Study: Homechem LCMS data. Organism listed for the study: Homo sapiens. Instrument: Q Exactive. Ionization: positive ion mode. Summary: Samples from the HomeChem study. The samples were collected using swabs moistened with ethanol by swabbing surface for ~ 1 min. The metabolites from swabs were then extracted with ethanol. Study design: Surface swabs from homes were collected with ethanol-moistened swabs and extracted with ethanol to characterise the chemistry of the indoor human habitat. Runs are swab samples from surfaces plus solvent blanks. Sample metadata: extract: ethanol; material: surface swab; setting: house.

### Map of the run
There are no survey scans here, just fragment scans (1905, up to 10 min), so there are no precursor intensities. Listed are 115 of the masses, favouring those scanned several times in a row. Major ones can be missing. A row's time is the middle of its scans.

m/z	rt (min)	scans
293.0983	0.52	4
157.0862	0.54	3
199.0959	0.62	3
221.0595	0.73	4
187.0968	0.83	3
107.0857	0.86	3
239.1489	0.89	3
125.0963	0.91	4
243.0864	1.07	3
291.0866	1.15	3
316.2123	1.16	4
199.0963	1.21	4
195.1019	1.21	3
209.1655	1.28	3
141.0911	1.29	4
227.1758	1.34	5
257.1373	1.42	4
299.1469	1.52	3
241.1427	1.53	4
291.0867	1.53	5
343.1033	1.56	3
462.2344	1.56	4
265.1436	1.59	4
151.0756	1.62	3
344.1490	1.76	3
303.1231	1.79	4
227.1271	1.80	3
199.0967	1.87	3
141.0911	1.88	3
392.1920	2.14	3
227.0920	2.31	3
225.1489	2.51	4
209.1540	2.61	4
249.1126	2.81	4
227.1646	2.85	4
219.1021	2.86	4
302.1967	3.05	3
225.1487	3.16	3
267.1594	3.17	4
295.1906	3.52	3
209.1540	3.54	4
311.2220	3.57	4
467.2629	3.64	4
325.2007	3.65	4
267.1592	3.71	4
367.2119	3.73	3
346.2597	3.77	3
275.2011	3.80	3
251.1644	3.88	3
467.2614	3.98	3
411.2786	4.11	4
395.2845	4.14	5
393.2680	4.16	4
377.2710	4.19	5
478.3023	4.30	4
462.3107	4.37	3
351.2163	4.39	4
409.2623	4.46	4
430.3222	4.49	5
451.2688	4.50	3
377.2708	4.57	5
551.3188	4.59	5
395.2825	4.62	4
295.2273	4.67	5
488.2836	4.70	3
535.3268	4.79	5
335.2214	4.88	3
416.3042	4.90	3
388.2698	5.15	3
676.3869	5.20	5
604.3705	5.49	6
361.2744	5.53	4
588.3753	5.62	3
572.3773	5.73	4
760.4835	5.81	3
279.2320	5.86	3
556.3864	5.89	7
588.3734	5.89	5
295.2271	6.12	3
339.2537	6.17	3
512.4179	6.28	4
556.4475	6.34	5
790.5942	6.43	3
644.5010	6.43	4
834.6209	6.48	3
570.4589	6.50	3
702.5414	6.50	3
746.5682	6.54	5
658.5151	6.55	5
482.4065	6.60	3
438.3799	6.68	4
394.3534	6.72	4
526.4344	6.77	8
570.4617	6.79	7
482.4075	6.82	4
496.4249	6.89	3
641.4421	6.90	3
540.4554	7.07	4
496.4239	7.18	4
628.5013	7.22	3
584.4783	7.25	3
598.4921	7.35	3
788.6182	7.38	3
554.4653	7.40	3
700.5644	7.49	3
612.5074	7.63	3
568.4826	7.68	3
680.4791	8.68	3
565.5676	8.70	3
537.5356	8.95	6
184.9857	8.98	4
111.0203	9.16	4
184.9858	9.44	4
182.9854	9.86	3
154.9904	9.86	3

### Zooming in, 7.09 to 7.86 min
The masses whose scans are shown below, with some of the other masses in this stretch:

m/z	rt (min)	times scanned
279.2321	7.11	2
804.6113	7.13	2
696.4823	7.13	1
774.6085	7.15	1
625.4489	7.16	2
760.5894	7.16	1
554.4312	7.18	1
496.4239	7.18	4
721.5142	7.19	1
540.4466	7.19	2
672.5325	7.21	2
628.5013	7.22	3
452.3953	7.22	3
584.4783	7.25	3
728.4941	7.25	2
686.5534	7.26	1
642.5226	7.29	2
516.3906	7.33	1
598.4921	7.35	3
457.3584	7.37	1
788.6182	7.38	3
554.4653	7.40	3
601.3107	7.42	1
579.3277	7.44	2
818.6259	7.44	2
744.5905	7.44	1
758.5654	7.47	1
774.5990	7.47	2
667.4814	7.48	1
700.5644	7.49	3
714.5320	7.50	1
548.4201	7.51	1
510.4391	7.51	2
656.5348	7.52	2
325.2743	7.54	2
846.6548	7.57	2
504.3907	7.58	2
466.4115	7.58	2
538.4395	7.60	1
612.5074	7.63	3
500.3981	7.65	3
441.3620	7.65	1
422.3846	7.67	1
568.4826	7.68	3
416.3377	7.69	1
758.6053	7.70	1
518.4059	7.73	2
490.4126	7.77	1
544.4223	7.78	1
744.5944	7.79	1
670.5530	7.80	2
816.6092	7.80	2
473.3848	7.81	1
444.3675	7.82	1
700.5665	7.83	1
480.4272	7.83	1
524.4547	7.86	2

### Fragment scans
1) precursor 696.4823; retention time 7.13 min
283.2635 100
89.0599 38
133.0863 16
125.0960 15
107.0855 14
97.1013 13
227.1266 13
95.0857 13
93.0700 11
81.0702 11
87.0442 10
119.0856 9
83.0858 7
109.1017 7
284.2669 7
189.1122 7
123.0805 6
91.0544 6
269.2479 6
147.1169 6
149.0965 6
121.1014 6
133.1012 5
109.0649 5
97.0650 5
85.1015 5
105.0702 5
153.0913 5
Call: Low-mass fragments fit 149.0965 C10H13O+, 147.1169 C11H15+, 119.0856 C9H11+, 109.1017 C8H13+, 109.0649 C7H9O+, 107.0855 C8H11+, 97.1013 C7H13+, 97.0650 C6H9O+, 95.0857 C7H11+, 93.0700 C7H9+, 91.0544 C7H7+, 89.0599 C4H9O2+, 87.0442 C4H7O2+, 83.0858 C6H11+, 81.0702 C6H9+. Possible markers: 89.0599 (polyethylene glycol unit). Tentative formulas, best first: C37H66N3O9+ 0.09.

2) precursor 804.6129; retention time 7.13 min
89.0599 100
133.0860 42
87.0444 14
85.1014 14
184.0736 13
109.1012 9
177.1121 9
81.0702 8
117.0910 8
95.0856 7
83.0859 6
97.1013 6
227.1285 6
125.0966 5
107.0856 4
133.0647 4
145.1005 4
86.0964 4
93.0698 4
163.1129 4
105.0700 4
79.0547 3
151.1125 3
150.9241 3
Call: Low-mass fragments fit 117.0910 C6H13O2+, 109.1012 C8H13+, 97.1013 C7H13+, 95.0856 C7H11+, 89.0599 C4H9O2+, 87.0444 C4H7O2+, 85.1014 C6H13+, 83.0859 C6H11+, 81.0702 C6H9+. Possible markers: 89.0599 (polyethylene glycol unit).

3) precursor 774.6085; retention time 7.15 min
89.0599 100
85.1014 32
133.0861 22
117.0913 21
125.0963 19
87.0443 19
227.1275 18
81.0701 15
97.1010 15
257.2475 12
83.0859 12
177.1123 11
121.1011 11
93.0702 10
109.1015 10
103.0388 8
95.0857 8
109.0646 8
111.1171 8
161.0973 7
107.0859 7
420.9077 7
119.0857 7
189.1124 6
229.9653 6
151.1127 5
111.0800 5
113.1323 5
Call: Low-mass fragments fit 151.1127 C10H15O+, 119.0857 C9H11+, 117.0913 C6H13O2+, 113.1323 C8H17+, 111.1171 C8H15+, 109.1015 C8H13+, 107.0859 C8H11+, 103.0388 C4H7O3+, 97.1010 C7H13+, 95.0857 C7H11+, 93.0702 C7H9+, 89.0599 C4H9O2+, 87.0443 C4H7O2+, 85.1014 C6H13+, 83.0859 C6H11+, 81.0701 C6H9+. Possible markers: 89.0599 (polyethylene glycol unit).

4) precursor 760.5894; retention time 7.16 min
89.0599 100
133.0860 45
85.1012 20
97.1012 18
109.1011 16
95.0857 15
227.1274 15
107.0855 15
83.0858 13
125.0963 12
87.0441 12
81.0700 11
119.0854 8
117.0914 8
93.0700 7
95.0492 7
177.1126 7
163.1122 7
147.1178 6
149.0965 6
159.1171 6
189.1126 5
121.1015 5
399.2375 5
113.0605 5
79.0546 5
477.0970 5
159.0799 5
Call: Likely formula C42H79O8P ([M+NH4]+, ion C42H83NO8P+). This scan alone may not settle the call.
Fragment ions:
- m/z 227.1274 C12H19O4+
- m/z 189.1126 C9H17O4+
- m/z 163.1122 C11H15O+
- m/z 159.1171 C12H15+
- m/z 159.0799 C11H11O+
- m/z 149.0965 C10H13O+
- m/z 147.1178 C11H15+
- m/z 119.0854 C9H11+
- m/z 117.0914 C6H13O2+
- m/z 113.0605 C6H9O2+
- m/z 109.1011 C8H13+
- m/z 107.0855 C8H11+
- m/z 97.1012 C7H13+
- m/z 95.0857 C7H11+
- m/z 95.0492 C6H7O+
- m/z 93.0700 C7H9+
- m/z 87.0441 C4H7O2+
- m/z 85.1012 C6H13+
- m/z 83.0858 C6H11+
- m/z 81.0700 C6H9+
- m/z 79.0546 C6H7+
Ranked candidates for C42H79O8P [M+NH4]+:
- CCCCCCCCC=CCCCCCCCC(=O)OCC(COP(=O)(O)OCCC)OC(=O)CCCCCCCC=CCCCCCCCC 0.11
- CCCCCCCCCC=CCCCCCCCC(=O)OCC(COP(=O)(O)OC)OC(=O)CCCCCCCC=CCCCCCCCCC 0.06
- other 0.83

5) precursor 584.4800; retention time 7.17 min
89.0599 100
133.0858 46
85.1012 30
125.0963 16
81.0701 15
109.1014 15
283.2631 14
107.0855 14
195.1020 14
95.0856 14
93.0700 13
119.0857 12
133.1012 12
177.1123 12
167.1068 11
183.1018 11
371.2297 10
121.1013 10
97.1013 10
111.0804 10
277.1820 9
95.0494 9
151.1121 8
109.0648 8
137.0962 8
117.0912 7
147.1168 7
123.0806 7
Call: Low-mass fragments fit 151.1121 C10H15O+, 147.1168 C11H15+, 137.0962 C9H13O+, 119.0857 C9H11+, 117.0912 C6H13O2+, 109.1014 C8H13+, 109.0648 C7H9O+, 107.0855 C8H11+, 97.1013 C7H13+, 95.0856 C7H11+, 95.0494 C6H7O+, 93.0700 C7H9+, 89.0599 C4H9O2+, 85.1012 C6H13+, 81.0701 C6H9+. Possible markers: 89.0599 (polyethylene glycol unit).

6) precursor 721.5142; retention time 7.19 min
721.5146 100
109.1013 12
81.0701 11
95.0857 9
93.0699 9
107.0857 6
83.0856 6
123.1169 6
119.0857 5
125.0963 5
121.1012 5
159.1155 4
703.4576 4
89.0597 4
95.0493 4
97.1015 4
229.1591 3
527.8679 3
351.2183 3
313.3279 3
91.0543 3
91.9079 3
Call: Low-mass fragments fit 123.1169 C9H15+, 119.0857 C9H11+, 109.1013 C8H13+, 107.0857 C8H11+, 97.1015 C7H13+, 95.0857 C7H11+, 95.0493 C6H7O+, 93.0699 C7H9+, 91.0543 C7H7+, 89.0597 C4H9O2+, 83.0856 C6H11+, 81.0701 C6H9+. Possible markers: 91.0543 (benzyl or tropylium), 89.0597 (polyethylene glycol unit).

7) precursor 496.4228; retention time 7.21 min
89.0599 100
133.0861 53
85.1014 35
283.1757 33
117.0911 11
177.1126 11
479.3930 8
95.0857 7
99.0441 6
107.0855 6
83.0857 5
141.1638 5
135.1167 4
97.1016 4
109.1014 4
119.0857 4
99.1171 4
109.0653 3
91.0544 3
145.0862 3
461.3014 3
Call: [M+NH4]+ of C26H54O7; a weak lead is 3,6,9,12,15,18-Hexaoxadotriacontan-1-ol, CCCCCCCCCCCCCCOCCOCCOCCOCCOCCOCCO or something close to it. Likely class: Organooxygen compounds.
Fragment ions:
- m/z 479.3930 C26H55O7+ loss of NH3
- m/z 283.1757 C12H27O7+
- m/z 141.1638 C10H21+
- m/z 135.1167 C10H15+
- m/z 117.0911 C6H13O2+
- m/z 109.1014 C8H13+
- m/z 107.0855 C8H11+
- m/z 99.0441 C5H7O2+
- m/z 97.1016 C7H13+
- m/z 95.0857 C7H11+
- m/z 85.1014 C6H13+
- m/z 83.0857 C6H11+

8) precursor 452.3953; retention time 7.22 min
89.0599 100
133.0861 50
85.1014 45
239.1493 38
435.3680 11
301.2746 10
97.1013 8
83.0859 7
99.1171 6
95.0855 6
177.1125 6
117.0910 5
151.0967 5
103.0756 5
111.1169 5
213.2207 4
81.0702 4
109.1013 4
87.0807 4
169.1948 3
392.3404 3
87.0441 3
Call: [M+NH4]+ of C24H50O6; a weak lead is CCCCCCCCCCCCCCOCCOCCOCCOCCOCCO or something close to it. Likely class: Organooxygen compounds.
Fragment ions:
- m/z 435.3680 C24H51O6+ loss of NH3
- m/z 239.1493 C10H23O6+
- m/z 151.0967 C6H15O4+
- m/z 117.0910 C6H13O2+
- m/z 111.1169 C8H15+
- m/z 103.0756 C5H11O2+
- m/z 99.1171 C7H15+
- m/z 97.1013 C7H13+
- m/z 95.0855 C7H11+
- m/z 85.1014 C6H13+
- m/z 83.0859 C6H11+

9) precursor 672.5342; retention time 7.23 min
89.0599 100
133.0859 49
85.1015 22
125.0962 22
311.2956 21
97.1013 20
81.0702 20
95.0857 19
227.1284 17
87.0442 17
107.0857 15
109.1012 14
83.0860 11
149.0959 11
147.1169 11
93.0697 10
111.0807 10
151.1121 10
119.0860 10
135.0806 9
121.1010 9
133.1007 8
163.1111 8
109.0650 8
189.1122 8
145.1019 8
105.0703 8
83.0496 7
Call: Low-mass fragments fit 151.1121 C10H15O+, 147.1169 C11H15+, 145.1019 C11H13+, 119.0860 C9H11+, 111.0807 C7H11O+, 109.1012 C8H13+, 109.0650 C7H9O+, 107.0857 C8H11+, 105.0703 C8H9+, 97.1013 C7H13+, 95.0857 C7H11+, 93.0697 C7H9+, 89.0599 C4H9O2+, 87.0442 C4H7O2+, 85.1015 C6H13+, 83.0860 C6H11+, 83.0496 C5H7O+, 81.0702 C6H9+. Possible markers: 89.0599 (polyethylene glycol unit).

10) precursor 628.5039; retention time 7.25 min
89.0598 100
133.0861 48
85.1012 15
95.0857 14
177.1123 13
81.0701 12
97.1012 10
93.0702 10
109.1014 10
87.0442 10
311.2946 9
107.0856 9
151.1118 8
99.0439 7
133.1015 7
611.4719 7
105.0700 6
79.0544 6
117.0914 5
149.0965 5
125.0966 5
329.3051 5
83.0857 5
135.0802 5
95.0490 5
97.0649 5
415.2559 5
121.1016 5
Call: Likely formula C32H66O10 ([M+NH4]+, ion C32H70NO10+). Likely class: Organooxygen compounds. This scan alone may not settle the call.
Fragment ions:
- m/z 611.4719 C32H67O10+ loss of NH3
- m/z 415.2559 C18H39O10+
- m/z 329.3051 C20H41O3+
- m/z 311.2946 C20H39O2+
- m/z 177.1123 C8H17O4+
- m/z 151.1118 C10H15O+
- m/z 149.0965 C10H13O+
- m/z 117.0914 C6H13O2+
- m/z 109.1014 C8H13+
- m/z 107.0856 C8H11+
- m/z 105.0700 C8H9+
- m/z 99.0439 C5H7O2+
- m/z 97.1012 C7H13+
- m/z 97.0649 C6H9O+
- m/z 95.0857 C7H11+
- m/z 95.0490 C6H7O+
- m/z 93.0702 C7H9+
- m/z 89.0598 C4H9O2+
- m/z 87.0442 C4H7O2+
- m/z 85.1012 C6H13+
- m/z 83.0857 C6H11+
- m/z 81.0701 C6H9+
- m/z 79.0544 C6H7+
Ranked candidates for C32H66O10 [M+NH4]+:
- CCCCCCCCCCCCCCOCCOCCOCCOCCOCCOCCOCCOCCOCCO 0.45
- other 0.55

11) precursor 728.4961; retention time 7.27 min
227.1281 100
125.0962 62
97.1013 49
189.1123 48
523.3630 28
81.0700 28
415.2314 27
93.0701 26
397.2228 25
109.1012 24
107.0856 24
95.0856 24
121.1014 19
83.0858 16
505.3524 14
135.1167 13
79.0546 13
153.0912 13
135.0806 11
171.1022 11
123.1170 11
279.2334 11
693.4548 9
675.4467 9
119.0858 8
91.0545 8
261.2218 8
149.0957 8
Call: Best ion formula, uncertain: C39H70NO11+.
Fragment ions:
- m/z 693.4548 C39H65O10+ loss of H2O + NH3
- m/z 675.4467 C39H63O9+ loss of 2 H2O + NH3
- m/z 523.3630 C30H51O7+
- m/z 505.3524 C30H49O6+
- m/z 415.2314 C21H35O8+
- m/z 397.2228 C21H33O7+
- m/z 279.2334 C18H31O2+
- m/z 261.2218 C18H29O+
- m/z 227.1281 C12H19O4+
- m/z 189.1123 C9H17O4+
- m/z 171.1022 C9H15O3+
- m/z 153.0912 C9H13O2+
- m/z 149.0957 C10H13O+
- m/z 135.1167 C10H15+
- m/z 123.1170 C9H15+
- m/z 119.0858 C9H11+
- m/z 109.1012 C8H13+
- m/z 107.0856 C8H11+
- m/z 97.1013 C7H13+
- m/z 95.0856 C7H11+
- m/z 93.0701 C7H9+
- m/z 91.0545 C7H7+
- m/z 83.0858 C6H11+
- m/z 81.0700 C6H9+
- m/z 79.0546 C6H7+

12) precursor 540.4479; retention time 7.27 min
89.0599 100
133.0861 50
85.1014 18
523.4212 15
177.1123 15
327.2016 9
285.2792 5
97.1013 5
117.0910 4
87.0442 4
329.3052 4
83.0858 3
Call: [M+NH4]+ of C28H58O8; a weak lead is CCCCCCCCCCCCCCOCCOCCOCCOCCOCCOCCOCCO or something close to it. Likely class: Organooxygen compounds.
Fragment ions:
- m/z 523.4212 C28H59O8+ loss of NH3
- m/z 327.2016 C14H31O8+
- m/z 285.2792 C18H37O2+
- m/z 117.0910 C6H13O2+
- m/z 97.1013 C7H13+
- m/z 85.1014 C6H13+

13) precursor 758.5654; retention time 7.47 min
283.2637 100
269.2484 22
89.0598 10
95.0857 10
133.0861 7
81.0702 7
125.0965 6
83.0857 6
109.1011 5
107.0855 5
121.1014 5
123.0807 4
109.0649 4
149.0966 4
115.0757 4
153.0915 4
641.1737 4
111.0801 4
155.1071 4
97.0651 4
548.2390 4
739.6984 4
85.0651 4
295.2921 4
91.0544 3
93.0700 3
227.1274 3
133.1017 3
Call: Likely formula C38H76O13 ([M+NH4]+, ion C38H80NO13+). This scan alone may not settle the call.
Fragment ions:
- m/z 283.2637 C18H35O2+
- m/z 269.2484 C17H33O2+
- m/z 149.0966 C10H13O+
- m/z 109.1011 C8H13+
- m/z 109.0649 C7H9O+
- m/z 107.0855 C8H11+
- m/z 95.0857 C7H11+
- m/z 89.0598 C4H9O2+
- m/z 83.0857 C6H11+
- m/z 81.0702 C6H9+
Ranked candidates for C38H76O13 [M+NH4]+:
- CCCCCCCCCCCCCCCCOCCOCCOCCOCCOCCOCCOCCOCCOCCOCCOCC(=O)O 0.40
- other 0.60

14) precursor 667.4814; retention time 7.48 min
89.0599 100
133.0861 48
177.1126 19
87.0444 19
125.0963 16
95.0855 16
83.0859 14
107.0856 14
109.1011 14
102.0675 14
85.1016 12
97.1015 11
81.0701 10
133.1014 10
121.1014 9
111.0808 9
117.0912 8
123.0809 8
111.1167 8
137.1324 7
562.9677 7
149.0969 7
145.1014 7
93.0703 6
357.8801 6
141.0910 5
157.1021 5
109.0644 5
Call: Low-mass fragments fit 157.1021 C12H13+, 149.0969 C10H13O+, 145.1014 C11H13+, 141.0910 C8H13O2+, 137.1324 C10H17+, 117.0912 C6H13O2+, 111.1167 C8H15+, 111.0808 C7H11O+, 109.1011 C8H13+, 107.0856 C8H11+, 97.1015 C7H13+, 95.0855 C7H11+, 93.0703 C7H9+, 89.0599 C4H9O2+, 87.0444 C4H7O2+, 85.1016 C6H13+, 83.0859 C6H11+, 81.0701 C6H9+. Possible markers: 89.0599 (polyethylene glycol unit). Tentative formulas, best first: C38H67O9+ 0.22.

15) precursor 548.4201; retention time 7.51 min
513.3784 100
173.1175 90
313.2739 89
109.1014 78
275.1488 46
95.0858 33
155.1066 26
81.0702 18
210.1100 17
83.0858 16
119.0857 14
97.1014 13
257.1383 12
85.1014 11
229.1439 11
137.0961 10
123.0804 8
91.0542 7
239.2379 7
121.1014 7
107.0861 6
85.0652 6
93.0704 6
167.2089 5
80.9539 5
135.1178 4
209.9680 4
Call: Low-mass fragments fit 173.1175 C9H17O3+, 119.0857 C9H11+, 109.1014 C8H13+, 107.0861 C8H11+, 97.1014 C7H13+, 95.0858 C7H11+, 93.0704 C7H9+, 91.0542 C7H7+, 85.1014 C6H13+, 85.0652 C5H9O+, 83.0858 C6H11+, 81.0702 C6H9+.

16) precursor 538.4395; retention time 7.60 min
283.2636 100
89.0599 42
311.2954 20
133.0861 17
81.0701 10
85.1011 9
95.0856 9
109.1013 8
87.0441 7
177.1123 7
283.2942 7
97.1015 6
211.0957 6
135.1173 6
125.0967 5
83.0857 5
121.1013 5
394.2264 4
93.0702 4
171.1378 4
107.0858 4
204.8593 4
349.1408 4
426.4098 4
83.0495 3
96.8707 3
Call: Low-mass fragments fit 135.1173 C10H15+, 109.1013 C8H13+, 97.1015 C7H13+, 95.0856 C7H11+, 89.0599 C4H9O2+, 87.0441 C4H7O2+, 85.1011 C6H13+, 83.0857 C6H11+, 81.0701 C6H9+. Possible markers: 89.0599 (polyethylene glycol unit).

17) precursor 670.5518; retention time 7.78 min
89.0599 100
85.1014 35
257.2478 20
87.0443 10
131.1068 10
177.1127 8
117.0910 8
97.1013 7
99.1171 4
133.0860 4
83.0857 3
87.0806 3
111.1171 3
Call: [M+NH4]+ of C35H72O10; a weak lead is CCCCCCCCCCCCCCOCC(C)OCC(C)OCC(C)OCCOCCOCCOCCOCCOCCO or something close to it. Likely class: Organooxygen compounds.
Fragment ions:
- m/z 257.2478 C16H33O2+
- m/z 131.1068 C7H15O2+
- m/z 117.0910 C6H13O2+
- m/z 99.1171 C7H15+
- m/z 97.1013 C7H13+
- m/z 87.0443 C4H7O2+
- m/z 85.1014 C6H13+

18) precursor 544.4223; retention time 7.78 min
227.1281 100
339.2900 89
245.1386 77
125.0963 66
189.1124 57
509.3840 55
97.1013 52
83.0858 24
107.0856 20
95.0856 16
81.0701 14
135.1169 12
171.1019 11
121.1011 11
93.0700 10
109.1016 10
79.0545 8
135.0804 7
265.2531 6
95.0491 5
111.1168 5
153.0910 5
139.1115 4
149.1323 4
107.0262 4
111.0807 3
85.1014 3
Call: Best ion formula, uncertain: C30H58NO7+.
Fragment ions:
- m/z 509.3840 C30H53O6+ loss of H2O + NH3
- m/z 339.2900 C21H39O3+
- m/z 265.2531 C18H33O+
- m/z 245.1386 C12H21O5+
- m/z 227.1281 C12H19O4+
- m/z 189.1124 C9H17O4+
- m/z 171.1019 C9H15O3+
- m/z 153.0910 C9H13O2+
- m/z 149.1323 C11H17+
- m/z 139.1115 C9H15O+
- m/z 135.1169 C10H15+
- m/z 111.1168 C8H15+
- m/z 109.1016 C8H13+
- m/z 107.0856 C8H11+
- m/z 97.1013 C7H13+
- m/z 95.0856 C7H11+
- m/z 95.0491 C6H7O+
- m/z 93.0700 C7H9+
- m/z 83.0858 C6H11+
- m/z 81.0701 C6H9+
- m/z 79.0545 C6H7+

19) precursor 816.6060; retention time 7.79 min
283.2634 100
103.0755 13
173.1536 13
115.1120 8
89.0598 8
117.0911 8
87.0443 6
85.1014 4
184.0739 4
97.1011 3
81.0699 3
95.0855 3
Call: Best ion formula, uncertain: C41H86NO14+.
Fragment ions:
- m/z 283.2634 C18H35O2+
- m/z 173.1536 C10H21O2+
- m/z 117.0911 C6H13O2+
- m/z 115.1120 C7H15O+
- m/z 103.0755 C5H11O2+
- m/z 89.0598 C4H9O2+
- m/z 87.0443 C4H7O2+
- m/z 85.1014 C6H13+

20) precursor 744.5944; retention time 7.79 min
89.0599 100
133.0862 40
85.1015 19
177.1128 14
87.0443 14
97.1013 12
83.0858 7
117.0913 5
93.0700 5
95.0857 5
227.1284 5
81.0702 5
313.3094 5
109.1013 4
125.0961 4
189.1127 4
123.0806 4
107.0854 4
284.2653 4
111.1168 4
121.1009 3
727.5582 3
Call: Low-mass fragments fit 117.0913 C6H13O2+, 97.1013 C7H13+, 93.0700 C7H9+, 89.0599 C4H9O2+, 87.0443 C4H7O2+, 85.1015 C6H13+, 83.0858 C6H11+. Possible markers: 89.0599 (polyethylene glycol unit).

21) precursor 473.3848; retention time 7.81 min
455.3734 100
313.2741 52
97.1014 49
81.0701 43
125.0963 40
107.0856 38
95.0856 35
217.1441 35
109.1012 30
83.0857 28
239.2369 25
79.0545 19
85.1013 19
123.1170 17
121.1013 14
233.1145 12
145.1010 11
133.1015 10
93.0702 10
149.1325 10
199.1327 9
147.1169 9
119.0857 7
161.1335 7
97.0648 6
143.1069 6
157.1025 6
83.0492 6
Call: Likely formula C27H52O6 ([M+H]+, ion C27H53O6+). Likely class: Glycerolipids.
Fragment ions:
- m/z 455.3734 C27H51O5+ loss of H2O
- m/z 313.2741 C19H37O3+ loss of C8H16O3
- m/z 239.2369 C16H31O+
- m/z 217.1441 C11H21O4+
- m/z 199.1327 C11H19O3+
- m/z 161.1335 C12H17+
- m/z 149.1325 C11H17+
- m/z 147.1169 C11H15+
- m/z 145.1010 C11H13+
- m/z 143.1069 C8H15O2+
- m/z 123.1170 C9H15+
- m/z 119.0857 C9H11+
- m/z 109.1012 C8H13+
- m/z 107.0856 C8H11+
- m/z 97.1014 C7H13+
- m/z 97.0648 C6H9O+
- m/z 95.0856 C7H11+
- m/z 93.0702 C7H9+
- m/z 85.1013 C6H13+
- m/z 83.0857 C6H11+
- m/z 83.0492 C5H7O+
- m/z 81.0701 C6H9+
- m/z 79.0545 C6H7+

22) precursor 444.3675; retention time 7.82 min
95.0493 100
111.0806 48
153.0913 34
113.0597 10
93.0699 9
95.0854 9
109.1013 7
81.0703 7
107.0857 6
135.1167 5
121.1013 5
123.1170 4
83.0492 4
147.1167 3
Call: Best ion formula, uncertain: C23H51NNaO5+. This ion alone may not settle the call.
Fragment ions:
- m/z 153.0913 C9H13O2+
- m/z 135.1167 C10H15+
- m/z 113.0597 C6H9O2+
- m/z 111.0806 C7H11O+
- m/z 109.1013 C8H13+
- m/z 107.0857 C8H11+
- m/z 95.0854 C7H11+
- m/z 95.0493 C6H7O+
- m/z 93.0699 C7H9+
- m/z 81.0703 C6H9+

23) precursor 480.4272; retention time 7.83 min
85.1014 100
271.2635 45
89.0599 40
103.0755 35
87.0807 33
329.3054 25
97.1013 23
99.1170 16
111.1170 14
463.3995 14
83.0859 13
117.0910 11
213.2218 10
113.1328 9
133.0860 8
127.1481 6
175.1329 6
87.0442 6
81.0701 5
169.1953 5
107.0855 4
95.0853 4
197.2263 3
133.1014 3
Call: Likely formula C26H54O6 ([M+NH4]+, ion C26H58NO6+). Likely class: Organooxygen compounds.
Fragment ions:
- m/z 463.3995 C26H55O6+ loss of NH3
- m/z 213.2218 C14H29O+
- m/z 175.1329 C9H19O3+
- m/z 169.1953 C12H25+
- m/z 127.1481 C9H19+
- m/z 117.0910 C6H13O2+
- m/z 113.1328 C8H17+
- m/z 111.1170 C8H15+
- m/z 103.0755 C5H11O2+
- m/z 99.1170 C7H15+
- m/z 97.1013 C7H13+
- m/z 87.0807 C5H11O+
- m/z 87.0442 C4H7O2+
- m/z 85.1014 C6H13+
- m/z 83.0859 C6H11+
- m/z 81.0701 C6H9+
Ranked candidates for C26H54O6 [M+NH4]+:
- CCCCCCCCCCCCOCCOCC(C)OCC(C)OCC(C)OCC(C)O (in silico) 0.10
- other 0.90

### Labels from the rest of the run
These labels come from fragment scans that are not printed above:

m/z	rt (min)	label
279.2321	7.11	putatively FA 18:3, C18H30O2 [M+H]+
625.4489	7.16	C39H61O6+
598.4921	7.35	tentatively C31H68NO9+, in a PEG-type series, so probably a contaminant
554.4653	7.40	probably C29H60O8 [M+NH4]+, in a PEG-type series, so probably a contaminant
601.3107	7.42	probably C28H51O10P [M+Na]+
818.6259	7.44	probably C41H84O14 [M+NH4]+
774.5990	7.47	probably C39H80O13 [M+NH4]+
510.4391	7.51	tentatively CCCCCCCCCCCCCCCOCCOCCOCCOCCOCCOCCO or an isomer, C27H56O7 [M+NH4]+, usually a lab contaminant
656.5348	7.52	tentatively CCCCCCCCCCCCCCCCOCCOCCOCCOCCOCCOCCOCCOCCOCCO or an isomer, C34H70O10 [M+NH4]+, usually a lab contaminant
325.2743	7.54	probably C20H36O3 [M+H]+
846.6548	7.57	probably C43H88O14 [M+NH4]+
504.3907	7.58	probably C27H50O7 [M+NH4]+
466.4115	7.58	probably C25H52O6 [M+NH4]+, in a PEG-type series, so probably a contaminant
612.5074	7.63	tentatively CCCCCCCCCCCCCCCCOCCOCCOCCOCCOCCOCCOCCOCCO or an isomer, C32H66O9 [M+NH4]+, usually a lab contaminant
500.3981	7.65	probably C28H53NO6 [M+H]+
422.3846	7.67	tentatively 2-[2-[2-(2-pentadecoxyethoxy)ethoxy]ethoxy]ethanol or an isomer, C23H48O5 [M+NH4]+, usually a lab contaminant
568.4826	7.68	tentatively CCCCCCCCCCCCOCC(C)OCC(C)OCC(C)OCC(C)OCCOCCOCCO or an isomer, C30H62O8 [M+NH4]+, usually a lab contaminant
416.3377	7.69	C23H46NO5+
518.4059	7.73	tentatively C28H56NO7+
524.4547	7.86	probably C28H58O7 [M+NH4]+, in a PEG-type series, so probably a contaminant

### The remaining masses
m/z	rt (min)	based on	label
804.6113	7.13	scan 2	unknown
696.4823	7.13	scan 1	unknown
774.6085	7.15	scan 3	unknown
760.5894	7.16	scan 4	probably C42H79O8P [M+NH4]+
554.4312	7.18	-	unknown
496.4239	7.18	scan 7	tentatively 3,6,9,12,15,18-Hexaoxadotriacontan-1-ol or an isomer, C26H54O7 [M+NH4]+, usually a lab contaminant
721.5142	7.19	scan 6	unknown
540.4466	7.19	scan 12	tentatively CCCCCCCCCCCCCCOCCOCCOCCOCCOCCOCCOCCO or an isomer, C28H58O8 [M+NH4]+, usually a lab contaminant
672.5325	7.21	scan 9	unknown
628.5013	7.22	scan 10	probably C32H66O10 [M+NH4]+
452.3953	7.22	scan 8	tentatively CCCCCCCCCCCCCCOCCOCCOCCOCCOCCO or an isomer, C24H50O6 [M+NH4]+, usually a lab contaminant
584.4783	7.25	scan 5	unknown
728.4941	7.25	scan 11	tentatively C39H70NO11+
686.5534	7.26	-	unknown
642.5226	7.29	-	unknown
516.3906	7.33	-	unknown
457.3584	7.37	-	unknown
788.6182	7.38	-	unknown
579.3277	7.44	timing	probably [M+H]+ of the molecule that gives 601.3107 (C28H51O10P)
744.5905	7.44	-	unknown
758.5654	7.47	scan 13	probably C38H76O13 [M+NH4]+
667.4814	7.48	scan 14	unknown
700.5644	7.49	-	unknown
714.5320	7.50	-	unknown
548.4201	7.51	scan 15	unknown
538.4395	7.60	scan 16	unknown
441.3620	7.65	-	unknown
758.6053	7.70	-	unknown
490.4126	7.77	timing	probably [M+NH4]+ of the molecule that gives 473.3848 (C27H52O6)
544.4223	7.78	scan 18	tentatively C30H58NO7+
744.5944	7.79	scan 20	unknown
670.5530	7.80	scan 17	tentatively CCCCCCCCCCCCCCOCC(C)OCC(C)OCC(C)OCCOCCOCCOCCOCCOCCO or an isomer, C35H72O10 [M+NH4]+, usually a lab contaminant
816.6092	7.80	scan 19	tentatively C41H86NO14+
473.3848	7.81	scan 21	probably C27H52O6 [M+H]+
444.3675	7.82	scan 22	tentatively C23H51NNaO5+
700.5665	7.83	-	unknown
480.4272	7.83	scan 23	probably C26H54O6 [M+NH4]+, in a PEG-type series, so probably a contaminant

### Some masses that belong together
- At 7.42 min, 2 masses probably come from one molecule, C28H51O10P: 601.3107 [M+Na]+ and 579.3277 [M+H]+.
- At 7.81 min, 2 masses probably come from one molecule, C27H52O6: 473.3848 [M+H]+ and 490.4126 [M+NH4]+.